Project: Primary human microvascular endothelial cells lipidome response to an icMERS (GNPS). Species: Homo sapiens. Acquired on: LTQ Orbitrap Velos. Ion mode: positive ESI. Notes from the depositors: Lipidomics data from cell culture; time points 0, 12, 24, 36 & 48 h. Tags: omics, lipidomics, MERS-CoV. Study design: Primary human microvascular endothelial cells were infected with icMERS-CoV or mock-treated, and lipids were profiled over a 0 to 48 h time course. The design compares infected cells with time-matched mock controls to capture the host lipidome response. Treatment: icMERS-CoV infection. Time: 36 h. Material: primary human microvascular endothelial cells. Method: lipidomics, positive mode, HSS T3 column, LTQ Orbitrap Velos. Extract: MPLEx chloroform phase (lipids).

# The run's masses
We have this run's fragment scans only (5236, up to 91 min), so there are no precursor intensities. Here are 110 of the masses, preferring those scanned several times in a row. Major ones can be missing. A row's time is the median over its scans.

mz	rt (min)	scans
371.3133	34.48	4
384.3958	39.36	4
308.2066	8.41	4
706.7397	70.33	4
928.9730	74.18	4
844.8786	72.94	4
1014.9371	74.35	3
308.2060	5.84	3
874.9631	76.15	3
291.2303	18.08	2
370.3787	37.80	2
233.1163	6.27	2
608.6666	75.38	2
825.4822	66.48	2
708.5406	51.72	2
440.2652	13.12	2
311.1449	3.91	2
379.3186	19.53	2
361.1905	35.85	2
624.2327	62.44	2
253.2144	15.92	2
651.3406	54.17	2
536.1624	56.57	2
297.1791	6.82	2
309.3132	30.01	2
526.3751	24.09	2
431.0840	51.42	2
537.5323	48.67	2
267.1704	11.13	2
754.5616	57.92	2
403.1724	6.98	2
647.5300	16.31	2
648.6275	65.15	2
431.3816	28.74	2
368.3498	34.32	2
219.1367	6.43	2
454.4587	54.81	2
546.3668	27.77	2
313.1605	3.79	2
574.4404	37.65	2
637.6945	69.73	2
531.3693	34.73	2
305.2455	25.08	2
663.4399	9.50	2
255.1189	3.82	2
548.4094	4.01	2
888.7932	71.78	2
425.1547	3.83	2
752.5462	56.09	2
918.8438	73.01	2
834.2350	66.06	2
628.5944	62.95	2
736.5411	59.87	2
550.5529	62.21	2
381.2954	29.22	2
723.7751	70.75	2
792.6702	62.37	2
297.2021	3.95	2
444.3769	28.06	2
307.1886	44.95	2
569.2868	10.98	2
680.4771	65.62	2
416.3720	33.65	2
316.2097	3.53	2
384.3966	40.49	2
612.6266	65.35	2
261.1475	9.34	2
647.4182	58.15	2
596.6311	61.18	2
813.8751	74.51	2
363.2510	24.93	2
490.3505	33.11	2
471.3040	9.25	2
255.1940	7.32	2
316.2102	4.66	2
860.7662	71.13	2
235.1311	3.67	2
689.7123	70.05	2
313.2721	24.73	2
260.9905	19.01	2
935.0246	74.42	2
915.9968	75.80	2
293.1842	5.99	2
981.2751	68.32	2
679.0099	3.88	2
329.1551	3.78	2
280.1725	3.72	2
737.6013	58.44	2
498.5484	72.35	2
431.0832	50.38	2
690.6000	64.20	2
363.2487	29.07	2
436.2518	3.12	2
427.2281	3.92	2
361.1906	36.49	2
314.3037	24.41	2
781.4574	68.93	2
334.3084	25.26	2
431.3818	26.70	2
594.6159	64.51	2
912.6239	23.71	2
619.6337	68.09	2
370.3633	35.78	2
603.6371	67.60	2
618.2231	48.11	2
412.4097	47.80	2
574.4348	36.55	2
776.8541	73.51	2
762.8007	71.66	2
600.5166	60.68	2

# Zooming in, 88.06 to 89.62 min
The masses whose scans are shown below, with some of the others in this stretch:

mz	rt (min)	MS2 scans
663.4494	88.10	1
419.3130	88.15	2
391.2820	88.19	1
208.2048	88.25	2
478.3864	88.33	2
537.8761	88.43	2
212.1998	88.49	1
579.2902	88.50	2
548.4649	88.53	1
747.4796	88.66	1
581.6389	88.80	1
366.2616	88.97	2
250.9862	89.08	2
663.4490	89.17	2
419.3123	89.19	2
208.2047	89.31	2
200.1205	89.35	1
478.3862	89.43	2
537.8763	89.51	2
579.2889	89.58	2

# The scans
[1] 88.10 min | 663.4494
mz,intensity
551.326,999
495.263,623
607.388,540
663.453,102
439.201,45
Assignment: [M+H]+ of C42H63O4P; probably Tris(2,4-di-tert-butylphenyl)phosphate, CC(C)(C)c1ccc(OP(=O)(Oc2ccc(C(C)(C)C)cc2C(C)(C)C)Oc2ccc(C(C)(C)C)cc2C(C)(C)C)c(C(C)(C)C)c1 or a near isomer. Likely class: Organic phosphoric acids and derivatives.
Fragment ions:
- 439.201 = C26H32O4P+
- 495.263 = C30H40O4P+
- 551.326 = C34H48O4P+
- 607.388 = C38H56O4P+
- 663.453 = C42H64O4P+ (precursor)
Ranked candidates for C42H63O4P [M+H]+:
- Tris(2,4-di-tert-butylphenyl)phosphate, CC(C)(C)c1ccc(OP(=O)(Oc2ccc(C(C)(C)C)cc2C(C)(C)C)Oc2ccc(C(C)(C)C)cc2C(C)(C)C)c(C(C)(C)C)c1: 43%
- tris(3,5-ditert-butylphenyl) phosphate, CC(C)(C)c1cc(OP(=O)(Oc2cc(C(C)(C)C)cc(C(C)(C)C)c2)Oc2cc(C(C)(C)C)cc(C(C)(C)C)c2)cc(C(C)(C)C)c1: 4%
- none of these: 53%

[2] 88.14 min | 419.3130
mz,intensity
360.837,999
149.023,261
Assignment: Best ion formula, uncertain: C26H43O4+. This scan alone may not settle the call. Some main peaks are unassigned, so the spectrum may be mixed.

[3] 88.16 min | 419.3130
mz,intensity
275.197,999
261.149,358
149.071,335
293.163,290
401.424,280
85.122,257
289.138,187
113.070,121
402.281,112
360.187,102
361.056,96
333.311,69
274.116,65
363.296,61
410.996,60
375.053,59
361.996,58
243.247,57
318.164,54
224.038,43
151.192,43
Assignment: Best ion formula, uncertain: C26H43O4+. This scan alone may not settle the call. Some main peaks are unassigned, so the spectrum may be mixed.

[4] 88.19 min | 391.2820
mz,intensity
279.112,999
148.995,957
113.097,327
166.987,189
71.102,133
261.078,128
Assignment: Best ion formula, uncertain: C24H39O4+. This scan alone may not settle the call. Some main peaks are unassigned, so the spectrum may be mixed.

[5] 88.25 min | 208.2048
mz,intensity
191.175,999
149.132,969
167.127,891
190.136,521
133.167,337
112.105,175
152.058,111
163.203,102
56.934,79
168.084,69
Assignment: Ion formula C14H26N+; adduct and structure open.

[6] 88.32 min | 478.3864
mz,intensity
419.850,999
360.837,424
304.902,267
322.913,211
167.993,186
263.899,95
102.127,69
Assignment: Best ion formula, uncertain: C29H52NO4+. This scan alone may not settle the call. Some main peaks are unassigned, so the spectrum may be mixed.

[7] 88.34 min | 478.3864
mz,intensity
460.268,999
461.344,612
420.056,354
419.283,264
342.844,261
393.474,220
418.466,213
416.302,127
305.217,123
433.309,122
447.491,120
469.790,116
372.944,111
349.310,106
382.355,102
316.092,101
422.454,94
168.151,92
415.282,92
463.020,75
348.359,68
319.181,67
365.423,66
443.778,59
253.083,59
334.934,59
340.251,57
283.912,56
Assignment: Best ion formula, uncertain: C29H52NO4+. This scan alone may not settle the call. Some main peaks are unassigned, so the spectrum may be mixed.

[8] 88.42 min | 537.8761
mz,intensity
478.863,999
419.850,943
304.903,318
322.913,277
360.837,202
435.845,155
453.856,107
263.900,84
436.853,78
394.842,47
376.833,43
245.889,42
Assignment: Likely inorganic or metal-containing ion.

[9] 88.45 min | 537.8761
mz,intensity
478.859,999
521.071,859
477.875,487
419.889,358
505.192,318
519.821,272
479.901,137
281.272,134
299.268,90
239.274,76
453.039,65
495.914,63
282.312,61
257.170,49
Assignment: Likely inorganic or metal-containing ion. This scan alone may not settle the call.

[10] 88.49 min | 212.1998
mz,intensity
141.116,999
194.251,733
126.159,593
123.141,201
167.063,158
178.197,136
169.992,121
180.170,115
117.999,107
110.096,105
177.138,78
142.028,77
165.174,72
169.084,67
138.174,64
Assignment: Best ion formula, uncertain: C13H26NO+. This scan alone may not settle the call. Some main peaks are unassigned, so the spectrum may be mixed.

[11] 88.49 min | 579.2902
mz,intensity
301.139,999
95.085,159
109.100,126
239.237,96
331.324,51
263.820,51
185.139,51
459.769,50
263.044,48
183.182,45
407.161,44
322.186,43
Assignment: Best ion formula, uncertain: C32H44NaO8+.
Fragment ions:
- 95.085 = C7H11+
- 109.100 = C8H13+
- 239.237 = C16H31O+
- 301.139 = C16H22NaO4+

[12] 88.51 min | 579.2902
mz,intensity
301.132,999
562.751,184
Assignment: Best ion formula, uncertain: C32H44NaO8+. This scan alone may not settle the call. Some main peaks are unassigned, so the spectrum may be mixed.

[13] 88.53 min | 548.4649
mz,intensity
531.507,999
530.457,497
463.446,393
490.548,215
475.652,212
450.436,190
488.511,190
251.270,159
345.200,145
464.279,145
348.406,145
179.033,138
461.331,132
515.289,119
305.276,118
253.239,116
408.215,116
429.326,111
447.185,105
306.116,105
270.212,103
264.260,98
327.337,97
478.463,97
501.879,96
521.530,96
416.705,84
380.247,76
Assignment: Best ion formula, uncertain: C34H62NO4+. Some main peaks are unassigned, so the spectrum may be mixed.

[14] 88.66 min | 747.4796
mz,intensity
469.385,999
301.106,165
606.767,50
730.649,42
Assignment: Best ion formula, uncertain: C44H68NaO8+. This scan alone may not settle the call.
Fragment ions:
- 301.106 = C17H17O5+

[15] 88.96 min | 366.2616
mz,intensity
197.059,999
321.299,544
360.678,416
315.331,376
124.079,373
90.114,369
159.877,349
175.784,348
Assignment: Best ion formula, uncertain: C21H36NO4+.

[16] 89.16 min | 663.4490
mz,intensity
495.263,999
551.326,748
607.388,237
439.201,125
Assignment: [M+H]+ of C42H63O4P; probably Tris(2,4-di-tert-butylphenyl)phosphate, CC(C)(C)c1ccc(OP(=O)(Oc2ccc(C(C)(C)C)cc2C(C)(C)C)Oc2ccc(C(C)(C)C)cc2C(C)(C)C)c(C(C)(C)C)c1 or a near isomer. Likely class: Organic phosphoric acids and derivatives.
Fragment ions:
- 439.201 = C26H32O4P+
- 495.263 = C30H40O4P+
- 551.326 = C34H48O4P+
- 607.388 = C38H56O4P+
Ranked candidates for C42H63O4P [M+H]+:
- Tris(2,4-di-tert-butylphenyl)phosphate, CC(C)(C)c1ccc(OP(=O)(Oc2ccc(C(C)(C)C)cc2C(C)(C)C)Oc2ccc(C(C)(C)C)cc2C(C)(C)C)c(C(C)(C)C)c1: 43%
- tris(3,5-ditert-butylphenyl) phosphate, CC(C)(C)c1cc(OP(=O)(Oc2cc(C(C)(C)C)cc(C(C)(C)C)c2)Oc2cc(C(C)(C)C)cc(C(C)(C)C)c2)cc(C(C)(C)C)c1: 4%
- none of these: 53%

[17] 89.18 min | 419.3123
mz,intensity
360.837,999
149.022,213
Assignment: Best ion formula, uncertain: C26H43O4+. This scan alone may not settle the call. Some main peaks are unassigned, so the spectrum may be mixed.

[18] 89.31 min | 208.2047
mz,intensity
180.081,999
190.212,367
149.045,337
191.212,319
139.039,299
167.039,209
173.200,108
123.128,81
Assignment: Best ion formula, uncertain: C14H26N+. Some main peaks are unassigned, so the spectrum may be mixed.

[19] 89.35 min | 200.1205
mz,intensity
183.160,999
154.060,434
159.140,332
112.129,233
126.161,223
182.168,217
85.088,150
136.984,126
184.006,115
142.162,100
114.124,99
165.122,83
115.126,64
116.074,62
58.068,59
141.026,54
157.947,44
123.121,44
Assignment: Not annotated.

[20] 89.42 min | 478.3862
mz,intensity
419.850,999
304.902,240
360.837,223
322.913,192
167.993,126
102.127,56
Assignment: Best ion formula, uncertain: C29H52NO4+. This scan alone may not settle the call. Some main peaks are unassigned, so the spectrum may be mixed.

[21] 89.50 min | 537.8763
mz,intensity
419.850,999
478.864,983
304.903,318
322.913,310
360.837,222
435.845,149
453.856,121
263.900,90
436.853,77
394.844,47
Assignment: Likely inorganic or metal-containing ion.

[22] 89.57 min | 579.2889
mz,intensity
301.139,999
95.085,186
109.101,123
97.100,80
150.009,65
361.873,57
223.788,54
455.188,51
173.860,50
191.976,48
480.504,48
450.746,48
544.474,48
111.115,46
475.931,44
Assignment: Best ion formula, uncertain: C32H44NaO8+.
Fragment ions:
- 95.085 = C7H11+
- 97.100 = C7H13+
- 109.101 = C8H13+
- 301.139 = C16H22NaO4+

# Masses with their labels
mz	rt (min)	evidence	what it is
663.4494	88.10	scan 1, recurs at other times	likely Tris(2,4-di-tert-butylphenyl)phosphate or an isomer, C42H63O4P [M+H]+, usually a lab contaminant (perhaps background, or a peak's tail)
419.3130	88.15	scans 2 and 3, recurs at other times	tentatively C26H43O4+ (the spectrum may be mixed) (perhaps background, or a peak's tail)
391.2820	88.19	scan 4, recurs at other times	tentatively C24H39O4+ (the spectrum may be mixed) (perhaps background, or a peak's tail)
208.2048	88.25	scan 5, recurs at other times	probably C14H26N+ (perhaps background, or a peak's tail)
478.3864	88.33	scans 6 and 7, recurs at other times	tentatively C29H52NO4+ (the spectrum may be mixed) (perhaps background, or a peak's tail)
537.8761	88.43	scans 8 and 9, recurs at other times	probably an inorganic or metal-containing ion (perhaps background, or a peak's tail)
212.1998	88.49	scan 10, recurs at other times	tentatively C13H26NO+ (the spectrum may be mixed) (perhaps background, or a peak's tail)
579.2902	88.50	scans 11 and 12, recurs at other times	tentatively C32H44NaO8+ (perhaps background, or a peak's tail)
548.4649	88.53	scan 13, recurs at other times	tentatively C34H62NO4+ (the spectrum may be mixed) (perhaps background, or a peak's tail)
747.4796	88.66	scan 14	tentatively C44H68NaO8+
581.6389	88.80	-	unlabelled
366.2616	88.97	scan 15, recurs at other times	tentatively C21H36NO4+ (perhaps background, or a peak's tail)
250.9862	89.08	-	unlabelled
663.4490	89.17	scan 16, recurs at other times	likely Tris(2,4-di-tert-butylphenyl)phosphate or an isomer, C42H63O4P [M+H]+, usually a lab contaminant (perhaps background, or a peak's tail)
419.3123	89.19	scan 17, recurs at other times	tentatively C26H43O4+ (the spectrum may be mixed) (perhaps background, or a peak's tail)
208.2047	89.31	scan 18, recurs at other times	tentatively C14H26N+ (the spectrum may be mixed) (perhaps background, or a peak's tail)
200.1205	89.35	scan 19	unlabelled
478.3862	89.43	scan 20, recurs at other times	tentatively C29H52NO4+ (the spectrum may be mixed) (perhaps background, or a peak's tail)
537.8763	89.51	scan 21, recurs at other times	probably an inorganic or metal-containing ion (perhaps background, or a peak's tail)
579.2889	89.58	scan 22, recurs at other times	tentatively C32H44NaO8+ (perhaps background, or a peak's tail)